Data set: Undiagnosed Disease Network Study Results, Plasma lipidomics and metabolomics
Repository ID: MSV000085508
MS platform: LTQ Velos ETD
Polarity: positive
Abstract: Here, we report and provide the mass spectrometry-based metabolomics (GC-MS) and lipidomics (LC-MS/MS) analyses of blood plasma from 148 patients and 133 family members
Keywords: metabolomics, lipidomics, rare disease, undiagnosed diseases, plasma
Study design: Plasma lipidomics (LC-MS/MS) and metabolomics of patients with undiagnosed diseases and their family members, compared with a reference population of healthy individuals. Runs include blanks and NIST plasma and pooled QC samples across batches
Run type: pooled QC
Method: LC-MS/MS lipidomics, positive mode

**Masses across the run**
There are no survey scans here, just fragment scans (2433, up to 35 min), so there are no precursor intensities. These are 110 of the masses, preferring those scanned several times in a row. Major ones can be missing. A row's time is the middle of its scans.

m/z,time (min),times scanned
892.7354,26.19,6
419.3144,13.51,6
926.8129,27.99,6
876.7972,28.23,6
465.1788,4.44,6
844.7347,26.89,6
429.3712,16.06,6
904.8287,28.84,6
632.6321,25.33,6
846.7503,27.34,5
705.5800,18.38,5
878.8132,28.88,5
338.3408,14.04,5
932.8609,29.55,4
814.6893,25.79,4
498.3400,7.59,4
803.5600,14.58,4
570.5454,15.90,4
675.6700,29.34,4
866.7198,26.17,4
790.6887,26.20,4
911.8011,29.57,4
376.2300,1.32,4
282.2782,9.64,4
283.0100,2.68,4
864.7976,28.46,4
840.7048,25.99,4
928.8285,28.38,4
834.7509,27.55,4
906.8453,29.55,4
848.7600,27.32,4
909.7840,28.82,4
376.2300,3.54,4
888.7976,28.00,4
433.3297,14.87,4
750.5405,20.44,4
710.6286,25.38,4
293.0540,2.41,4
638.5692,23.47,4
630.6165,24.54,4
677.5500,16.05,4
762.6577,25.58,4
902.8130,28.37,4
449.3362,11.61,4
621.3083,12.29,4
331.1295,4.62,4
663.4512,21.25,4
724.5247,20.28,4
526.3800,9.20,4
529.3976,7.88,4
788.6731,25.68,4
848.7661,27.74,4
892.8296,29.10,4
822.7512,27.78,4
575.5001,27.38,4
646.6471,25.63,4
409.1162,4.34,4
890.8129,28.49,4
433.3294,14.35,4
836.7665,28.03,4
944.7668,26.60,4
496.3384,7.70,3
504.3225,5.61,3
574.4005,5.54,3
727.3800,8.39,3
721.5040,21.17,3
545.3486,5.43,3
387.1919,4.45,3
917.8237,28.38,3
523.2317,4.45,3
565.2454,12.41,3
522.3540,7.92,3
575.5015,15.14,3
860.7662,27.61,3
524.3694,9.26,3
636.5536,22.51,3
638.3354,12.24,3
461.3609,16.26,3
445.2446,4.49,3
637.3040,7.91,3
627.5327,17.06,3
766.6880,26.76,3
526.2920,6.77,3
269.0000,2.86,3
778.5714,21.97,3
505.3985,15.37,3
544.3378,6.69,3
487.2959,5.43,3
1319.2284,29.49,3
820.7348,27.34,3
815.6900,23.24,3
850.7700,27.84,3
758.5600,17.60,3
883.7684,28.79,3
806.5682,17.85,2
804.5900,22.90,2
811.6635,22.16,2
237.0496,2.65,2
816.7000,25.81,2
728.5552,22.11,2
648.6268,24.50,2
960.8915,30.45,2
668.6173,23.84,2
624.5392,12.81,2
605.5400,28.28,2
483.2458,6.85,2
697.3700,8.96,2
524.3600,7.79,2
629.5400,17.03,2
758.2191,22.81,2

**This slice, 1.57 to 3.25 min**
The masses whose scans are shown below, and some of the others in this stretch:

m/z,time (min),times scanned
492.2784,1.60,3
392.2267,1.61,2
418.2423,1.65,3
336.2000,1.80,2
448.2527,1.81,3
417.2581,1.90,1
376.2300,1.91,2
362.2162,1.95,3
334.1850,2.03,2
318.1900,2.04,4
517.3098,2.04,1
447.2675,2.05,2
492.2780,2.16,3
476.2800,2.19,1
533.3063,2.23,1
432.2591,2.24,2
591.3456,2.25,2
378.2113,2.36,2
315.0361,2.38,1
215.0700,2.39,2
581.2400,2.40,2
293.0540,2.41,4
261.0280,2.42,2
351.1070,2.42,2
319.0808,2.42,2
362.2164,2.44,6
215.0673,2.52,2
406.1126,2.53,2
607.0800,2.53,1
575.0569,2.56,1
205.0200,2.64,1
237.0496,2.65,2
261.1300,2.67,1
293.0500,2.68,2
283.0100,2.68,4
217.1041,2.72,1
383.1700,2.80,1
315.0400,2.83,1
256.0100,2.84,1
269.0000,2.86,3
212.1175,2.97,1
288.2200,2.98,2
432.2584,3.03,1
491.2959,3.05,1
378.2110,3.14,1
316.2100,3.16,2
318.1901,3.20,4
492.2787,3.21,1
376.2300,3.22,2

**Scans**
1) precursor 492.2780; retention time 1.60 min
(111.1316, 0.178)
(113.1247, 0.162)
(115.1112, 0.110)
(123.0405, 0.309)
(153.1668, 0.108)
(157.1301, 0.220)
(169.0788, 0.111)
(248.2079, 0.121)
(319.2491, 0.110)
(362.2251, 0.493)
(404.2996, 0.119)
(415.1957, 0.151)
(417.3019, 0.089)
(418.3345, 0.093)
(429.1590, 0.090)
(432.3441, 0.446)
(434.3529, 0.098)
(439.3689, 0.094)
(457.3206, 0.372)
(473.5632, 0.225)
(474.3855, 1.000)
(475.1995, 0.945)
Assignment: Ion formula C23H42NO10+; adduct and structure open. This scan alone may not settle the call. Some main peaks are unassigned, so the spectrum may be mixed.

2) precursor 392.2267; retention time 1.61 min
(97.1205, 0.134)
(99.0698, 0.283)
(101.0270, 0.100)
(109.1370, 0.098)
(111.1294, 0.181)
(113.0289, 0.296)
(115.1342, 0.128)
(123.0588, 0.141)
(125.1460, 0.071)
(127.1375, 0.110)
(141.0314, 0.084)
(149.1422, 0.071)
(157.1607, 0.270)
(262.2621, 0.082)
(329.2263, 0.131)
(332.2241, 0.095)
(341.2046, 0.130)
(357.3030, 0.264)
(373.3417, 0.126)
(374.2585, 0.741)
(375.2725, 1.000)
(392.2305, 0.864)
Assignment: Ion formula probably C19H30N5O4+. This scan alone may not settle the call. Some main peaks are unassigned, so the spectrum may be mixed.

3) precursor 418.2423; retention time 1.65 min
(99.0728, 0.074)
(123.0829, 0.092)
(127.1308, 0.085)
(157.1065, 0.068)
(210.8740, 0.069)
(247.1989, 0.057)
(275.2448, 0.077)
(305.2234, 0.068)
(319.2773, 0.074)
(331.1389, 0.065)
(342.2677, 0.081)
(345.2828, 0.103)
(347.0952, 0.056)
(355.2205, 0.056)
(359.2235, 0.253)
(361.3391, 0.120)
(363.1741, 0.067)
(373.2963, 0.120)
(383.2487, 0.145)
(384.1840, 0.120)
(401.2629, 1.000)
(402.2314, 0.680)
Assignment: Ion formula probably C20H36NO8+. This scan alone may not settle the call. Some main peaks are unassigned, so the spectrum may be mixed.

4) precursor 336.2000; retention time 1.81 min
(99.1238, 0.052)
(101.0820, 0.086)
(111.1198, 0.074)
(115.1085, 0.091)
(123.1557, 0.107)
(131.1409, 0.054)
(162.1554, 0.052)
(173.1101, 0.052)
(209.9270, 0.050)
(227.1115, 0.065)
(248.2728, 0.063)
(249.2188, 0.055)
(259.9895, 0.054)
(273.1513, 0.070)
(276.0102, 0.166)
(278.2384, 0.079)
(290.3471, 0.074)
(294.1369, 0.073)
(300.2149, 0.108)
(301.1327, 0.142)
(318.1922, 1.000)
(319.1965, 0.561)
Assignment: Ion formula probably C15H30NO7+. Another ion of the same compound would help confirm this.

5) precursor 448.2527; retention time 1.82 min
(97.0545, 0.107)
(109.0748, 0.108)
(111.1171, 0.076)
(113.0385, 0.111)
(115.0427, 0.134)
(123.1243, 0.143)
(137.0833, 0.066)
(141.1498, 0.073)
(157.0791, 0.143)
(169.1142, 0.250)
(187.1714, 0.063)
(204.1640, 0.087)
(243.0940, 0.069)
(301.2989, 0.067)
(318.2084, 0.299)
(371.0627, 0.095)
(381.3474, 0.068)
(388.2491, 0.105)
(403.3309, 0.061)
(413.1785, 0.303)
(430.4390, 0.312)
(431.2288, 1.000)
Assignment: Fragments with one fitting formula: 113.0385 C9H5+, 111.1171 C8H15+. No formula scored well. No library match.

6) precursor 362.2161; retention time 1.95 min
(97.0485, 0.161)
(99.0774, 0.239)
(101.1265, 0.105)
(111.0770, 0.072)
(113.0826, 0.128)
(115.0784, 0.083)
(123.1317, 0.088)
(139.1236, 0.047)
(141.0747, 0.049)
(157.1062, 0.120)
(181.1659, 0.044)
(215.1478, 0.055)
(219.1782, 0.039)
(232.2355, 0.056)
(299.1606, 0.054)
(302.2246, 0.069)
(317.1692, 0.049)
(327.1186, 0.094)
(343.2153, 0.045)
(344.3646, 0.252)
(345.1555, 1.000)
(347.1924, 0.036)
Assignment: Ion formula C17H32NO7+; adduct and structure open. This scan alone may not settle the call. Some main peaks are unassigned, so the spectrum may be mixed.

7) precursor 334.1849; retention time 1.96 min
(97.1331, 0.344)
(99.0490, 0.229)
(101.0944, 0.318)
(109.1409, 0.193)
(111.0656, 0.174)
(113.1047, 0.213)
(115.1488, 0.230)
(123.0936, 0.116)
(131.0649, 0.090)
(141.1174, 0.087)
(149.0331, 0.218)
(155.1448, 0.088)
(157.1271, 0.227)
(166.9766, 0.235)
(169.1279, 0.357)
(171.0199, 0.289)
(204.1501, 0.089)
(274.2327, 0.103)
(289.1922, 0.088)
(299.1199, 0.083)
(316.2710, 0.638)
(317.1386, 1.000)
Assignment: Ion formula C15H28NO7+; adduct and structure open. This scan alone may not settle the call. Some main peaks are unassigned, so the spectrum may be mixed.

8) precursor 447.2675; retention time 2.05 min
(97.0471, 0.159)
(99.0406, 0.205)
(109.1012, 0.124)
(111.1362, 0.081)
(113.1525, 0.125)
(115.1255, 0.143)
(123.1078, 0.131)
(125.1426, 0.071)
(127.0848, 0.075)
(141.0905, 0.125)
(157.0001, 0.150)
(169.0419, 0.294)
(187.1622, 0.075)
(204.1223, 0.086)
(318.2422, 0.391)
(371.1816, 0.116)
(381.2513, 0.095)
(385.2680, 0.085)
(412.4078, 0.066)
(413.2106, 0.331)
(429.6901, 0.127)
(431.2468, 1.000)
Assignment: Fragments with one fitting formula: 141.0905 C8H13O2+, 109.1012 C8H13+. No formula scored well. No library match.

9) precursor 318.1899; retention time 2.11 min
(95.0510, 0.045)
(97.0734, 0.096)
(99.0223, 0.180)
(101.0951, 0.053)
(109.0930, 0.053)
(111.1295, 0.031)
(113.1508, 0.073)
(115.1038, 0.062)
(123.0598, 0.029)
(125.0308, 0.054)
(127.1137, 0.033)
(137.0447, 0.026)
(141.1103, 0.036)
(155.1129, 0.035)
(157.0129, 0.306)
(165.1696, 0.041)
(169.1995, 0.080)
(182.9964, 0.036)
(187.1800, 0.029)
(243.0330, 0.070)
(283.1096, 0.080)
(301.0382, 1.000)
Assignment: Ion formula C15H28NO6+; adduct and structure open. This scan alone may not settle the call. Some main peaks are unassigned, so the spectrum may be mixed.

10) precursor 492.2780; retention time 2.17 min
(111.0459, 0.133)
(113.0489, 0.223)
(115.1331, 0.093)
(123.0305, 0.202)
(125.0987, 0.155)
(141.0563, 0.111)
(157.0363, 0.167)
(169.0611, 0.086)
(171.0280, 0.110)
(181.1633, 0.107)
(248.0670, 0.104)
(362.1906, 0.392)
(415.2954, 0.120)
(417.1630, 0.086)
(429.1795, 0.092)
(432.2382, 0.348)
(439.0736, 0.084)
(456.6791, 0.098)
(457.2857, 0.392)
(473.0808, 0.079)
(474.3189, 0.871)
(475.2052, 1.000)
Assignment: Ion formula C23H42NO10+; adduct and structure open. This scan alone may not settle the call.

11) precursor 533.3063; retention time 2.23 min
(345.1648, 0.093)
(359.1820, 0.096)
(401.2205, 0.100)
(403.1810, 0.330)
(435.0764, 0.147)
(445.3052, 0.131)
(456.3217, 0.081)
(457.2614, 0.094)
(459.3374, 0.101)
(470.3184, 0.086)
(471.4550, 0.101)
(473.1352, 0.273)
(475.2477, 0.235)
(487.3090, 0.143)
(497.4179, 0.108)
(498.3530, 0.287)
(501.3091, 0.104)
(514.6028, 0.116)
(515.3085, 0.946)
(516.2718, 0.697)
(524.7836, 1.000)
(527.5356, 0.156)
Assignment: Ion formula probably C30H45O8+. This scan alone may not settle the call. Some main peaks are unassigned, so the spectrum may be mixed.

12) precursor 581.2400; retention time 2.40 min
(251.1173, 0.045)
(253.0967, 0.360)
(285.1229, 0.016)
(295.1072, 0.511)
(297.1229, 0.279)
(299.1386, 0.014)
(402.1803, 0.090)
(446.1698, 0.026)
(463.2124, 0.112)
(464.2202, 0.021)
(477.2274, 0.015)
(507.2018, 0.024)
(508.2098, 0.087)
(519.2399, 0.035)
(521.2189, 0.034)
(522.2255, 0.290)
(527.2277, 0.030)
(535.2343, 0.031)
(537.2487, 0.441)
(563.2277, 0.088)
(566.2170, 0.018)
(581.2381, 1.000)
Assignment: C33H33N4O6+; most likely C33H32N4O6 as [M+H]+. No structure assigned. Likely class: Tetrapyrroles and derivatives.
Assigned peaks: m/z 251.1173 C16H15N2O+ | m/z 253.0967 C15H13N2O2+ | m/z 295.1072 C17H15N2O3+ | m/z 297.1229 C17H17N2O3+ | m/z 402.1803 C24H24N3O3+ | m/z 446.1698 C25H24N3O5+ | m/z 463.2124 C29H27N4O2+ | m/z 464.2202 C31H30NO3+ | m/z 507.2018 C30H27N4O4+ (C3H6O2 lost) | m/z 508.2098 C32H30NO5+ (CH3N3O lost) | m/z 519.2399 C32H31N4O3+ (CH2O3 lost) | m/z 527.2277 C30H31N4O5+ (C3H2O lost) | m/z 535.2343 C32H31N4O4+ (CH2O2 lost) | m/z 537.2487 C32H33N4O4+ (CO2 lost) | m/z 563.2277 C33H31N4O5+ (H2O lost) | m/z 581.2381 C33H33N4O6+ precursor

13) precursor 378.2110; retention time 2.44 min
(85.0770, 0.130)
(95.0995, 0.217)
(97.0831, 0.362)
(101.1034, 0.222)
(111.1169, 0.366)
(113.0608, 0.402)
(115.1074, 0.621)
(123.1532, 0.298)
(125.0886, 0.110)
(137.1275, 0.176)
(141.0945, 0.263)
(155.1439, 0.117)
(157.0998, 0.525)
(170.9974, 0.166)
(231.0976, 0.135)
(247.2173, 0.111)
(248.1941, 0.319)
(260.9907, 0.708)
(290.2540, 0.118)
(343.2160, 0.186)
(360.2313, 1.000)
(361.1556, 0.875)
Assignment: Fragments with one fitting formula: 111.1169 C8H15+. No formula scored well. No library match.

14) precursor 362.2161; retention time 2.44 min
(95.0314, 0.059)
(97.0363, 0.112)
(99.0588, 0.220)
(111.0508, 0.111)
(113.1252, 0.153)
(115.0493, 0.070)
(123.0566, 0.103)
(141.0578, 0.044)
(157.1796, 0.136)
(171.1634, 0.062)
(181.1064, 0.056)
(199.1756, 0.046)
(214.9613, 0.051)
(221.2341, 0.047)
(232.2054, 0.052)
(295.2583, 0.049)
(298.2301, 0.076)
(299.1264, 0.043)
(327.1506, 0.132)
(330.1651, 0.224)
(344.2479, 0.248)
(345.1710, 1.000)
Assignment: Ion formula C17H32NO7+; adduct and structure open. This scan alone may not settle the call. Some main peaks are unassigned, so the spectrum may be mixed.

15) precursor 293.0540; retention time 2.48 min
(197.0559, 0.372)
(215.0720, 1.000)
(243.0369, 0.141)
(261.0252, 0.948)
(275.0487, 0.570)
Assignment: Reads as inorganic or metal-containing ion. This scan alone may not settle the call.

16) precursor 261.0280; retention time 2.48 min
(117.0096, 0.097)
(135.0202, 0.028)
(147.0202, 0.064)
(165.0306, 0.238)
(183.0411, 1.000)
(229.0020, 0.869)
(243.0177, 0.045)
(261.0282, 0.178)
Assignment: Reads as metal adduct ion.

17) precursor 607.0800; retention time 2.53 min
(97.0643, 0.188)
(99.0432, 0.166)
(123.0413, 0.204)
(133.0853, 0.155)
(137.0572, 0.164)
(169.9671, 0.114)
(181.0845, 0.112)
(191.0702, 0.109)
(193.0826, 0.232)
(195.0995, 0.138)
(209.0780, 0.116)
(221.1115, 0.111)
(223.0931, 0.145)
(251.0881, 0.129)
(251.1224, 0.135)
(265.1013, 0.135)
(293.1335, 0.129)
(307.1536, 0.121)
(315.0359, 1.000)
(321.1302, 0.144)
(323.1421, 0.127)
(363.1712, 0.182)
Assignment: Fragments with one fitting formula: 133.0853 C6H13O3+, 97.0643 C6H9O+. No formula scored well. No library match.

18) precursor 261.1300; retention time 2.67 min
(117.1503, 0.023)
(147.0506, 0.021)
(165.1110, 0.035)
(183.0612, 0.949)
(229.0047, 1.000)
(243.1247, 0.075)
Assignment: Ion formula C10H22NaO6+; adduct and structure open. Another ion of the same compound would help confirm this.

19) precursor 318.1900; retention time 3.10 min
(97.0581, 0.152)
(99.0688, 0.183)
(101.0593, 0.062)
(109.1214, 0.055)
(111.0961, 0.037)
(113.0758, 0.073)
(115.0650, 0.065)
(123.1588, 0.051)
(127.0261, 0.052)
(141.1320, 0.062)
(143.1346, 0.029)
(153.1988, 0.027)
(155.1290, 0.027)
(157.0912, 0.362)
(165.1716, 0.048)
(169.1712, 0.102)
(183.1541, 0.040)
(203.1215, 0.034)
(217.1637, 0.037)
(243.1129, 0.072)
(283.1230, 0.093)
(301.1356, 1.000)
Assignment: Ion formula C15H28NO6+; adduct and structure open. This scan alone may not settle the call. Some main peaks are unassigned, so the spectrum may be mixed.

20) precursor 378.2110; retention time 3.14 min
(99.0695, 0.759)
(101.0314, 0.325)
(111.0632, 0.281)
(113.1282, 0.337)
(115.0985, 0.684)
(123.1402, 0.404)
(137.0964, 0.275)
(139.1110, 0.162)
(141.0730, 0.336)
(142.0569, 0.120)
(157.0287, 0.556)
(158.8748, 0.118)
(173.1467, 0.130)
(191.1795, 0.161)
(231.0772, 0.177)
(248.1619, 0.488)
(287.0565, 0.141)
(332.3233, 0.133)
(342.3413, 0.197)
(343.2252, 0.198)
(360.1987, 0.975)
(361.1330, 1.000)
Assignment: Fragments with one fitting formula: 137.0964 C9H13O+. No formula scored well. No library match.

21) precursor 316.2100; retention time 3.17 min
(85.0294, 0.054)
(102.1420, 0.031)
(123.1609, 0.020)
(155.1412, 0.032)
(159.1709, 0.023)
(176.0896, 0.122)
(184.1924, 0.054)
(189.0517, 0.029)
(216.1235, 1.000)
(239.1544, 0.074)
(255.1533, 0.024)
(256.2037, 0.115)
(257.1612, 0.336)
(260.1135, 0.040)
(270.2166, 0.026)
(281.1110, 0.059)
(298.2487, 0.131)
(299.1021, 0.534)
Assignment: Ion formula probably C16H30NO5+.

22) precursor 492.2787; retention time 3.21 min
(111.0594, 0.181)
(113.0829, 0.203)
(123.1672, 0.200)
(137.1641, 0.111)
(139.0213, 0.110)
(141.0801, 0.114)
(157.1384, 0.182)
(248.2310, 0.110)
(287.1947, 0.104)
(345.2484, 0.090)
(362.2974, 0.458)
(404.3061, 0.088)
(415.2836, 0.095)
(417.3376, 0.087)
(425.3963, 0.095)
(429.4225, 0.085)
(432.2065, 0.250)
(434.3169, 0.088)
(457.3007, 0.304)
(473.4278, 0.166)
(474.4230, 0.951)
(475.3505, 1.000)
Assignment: Ion formula C23H42NO10+; adduct and structure open. This scan alone may not settle the call. Some main peaks are unassigned, so the spectrum may be mixed.

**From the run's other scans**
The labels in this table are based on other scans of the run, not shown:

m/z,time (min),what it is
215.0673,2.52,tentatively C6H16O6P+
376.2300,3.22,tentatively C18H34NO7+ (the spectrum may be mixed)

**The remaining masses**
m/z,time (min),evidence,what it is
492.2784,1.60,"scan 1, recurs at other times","probably C23H42NO10+ (the spectrum may be mixed) (perhaps background, or a peak's tail)"
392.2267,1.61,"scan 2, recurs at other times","tentatively C19H30N5O4+ (the spectrum may be mixed) (perhaps background, or a peak's tail)"
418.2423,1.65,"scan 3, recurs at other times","tentatively C20H36NO8+ (the spectrum may be mixed) (perhaps background, or a peak's tail)"
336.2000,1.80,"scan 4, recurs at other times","tentatively C15H30NO7+ (perhaps background, or a peak's tail)"
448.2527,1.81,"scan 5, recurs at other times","unknown (perhaps background, or a peak's tail)"
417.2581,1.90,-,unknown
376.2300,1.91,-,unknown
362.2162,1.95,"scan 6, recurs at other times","probably C17H32NO7+ (the spectrum may be mixed) (perhaps background, or a peak's tail)"
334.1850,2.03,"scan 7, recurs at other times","probably C15H28NO7+ (the spectrum may be mixed) (perhaps background, or a peak's tail)"
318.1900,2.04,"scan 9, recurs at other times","probably C15H28NO6+ (the spectrum may be mixed) (perhaps background, or a peak's tail)"
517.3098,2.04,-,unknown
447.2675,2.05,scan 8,unknown
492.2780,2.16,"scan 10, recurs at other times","probably C23H42NO10+ (perhaps background, or a peak's tail)"
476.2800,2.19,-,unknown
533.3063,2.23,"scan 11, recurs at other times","tentatively C30H45O8+ (the spectrum may be mixed) (perhaps background, or a peak's tail)"
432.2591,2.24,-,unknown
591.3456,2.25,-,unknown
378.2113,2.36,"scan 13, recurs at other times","unknown (perhaps background, or a peak's tail)"
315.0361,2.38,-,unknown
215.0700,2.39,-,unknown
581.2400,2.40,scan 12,probably C33H32N4O6 [M+H]+
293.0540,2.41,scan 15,probably an inorganic or metal-containing ion
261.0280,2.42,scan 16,probably a metal adduct ion
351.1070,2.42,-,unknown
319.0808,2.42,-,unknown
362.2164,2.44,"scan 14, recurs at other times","probably C17H32NO7+ (the spectrum may be mixed) (perhaps background, or a peak's tail)"
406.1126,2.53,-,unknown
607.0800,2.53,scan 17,unknown
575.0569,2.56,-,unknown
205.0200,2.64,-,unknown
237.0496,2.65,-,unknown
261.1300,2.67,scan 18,probably C10H22NaO6+
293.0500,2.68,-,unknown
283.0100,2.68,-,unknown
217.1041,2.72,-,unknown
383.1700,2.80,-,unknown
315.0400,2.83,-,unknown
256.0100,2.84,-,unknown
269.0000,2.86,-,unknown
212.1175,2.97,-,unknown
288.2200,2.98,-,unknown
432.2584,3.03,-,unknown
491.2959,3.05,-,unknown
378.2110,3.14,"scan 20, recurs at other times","unknown (perhaps background, or a peak's tail)"
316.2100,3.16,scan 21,tentatively C16H30NO5+
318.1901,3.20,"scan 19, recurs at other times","probably C15H28NO6+ (the spectrum may be mixed) (perhaps background, or a peak's tail)"
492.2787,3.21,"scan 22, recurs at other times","probably C23H42NO10+ (the spectrum may be mixed) (perhaps background, or a peak's tail)"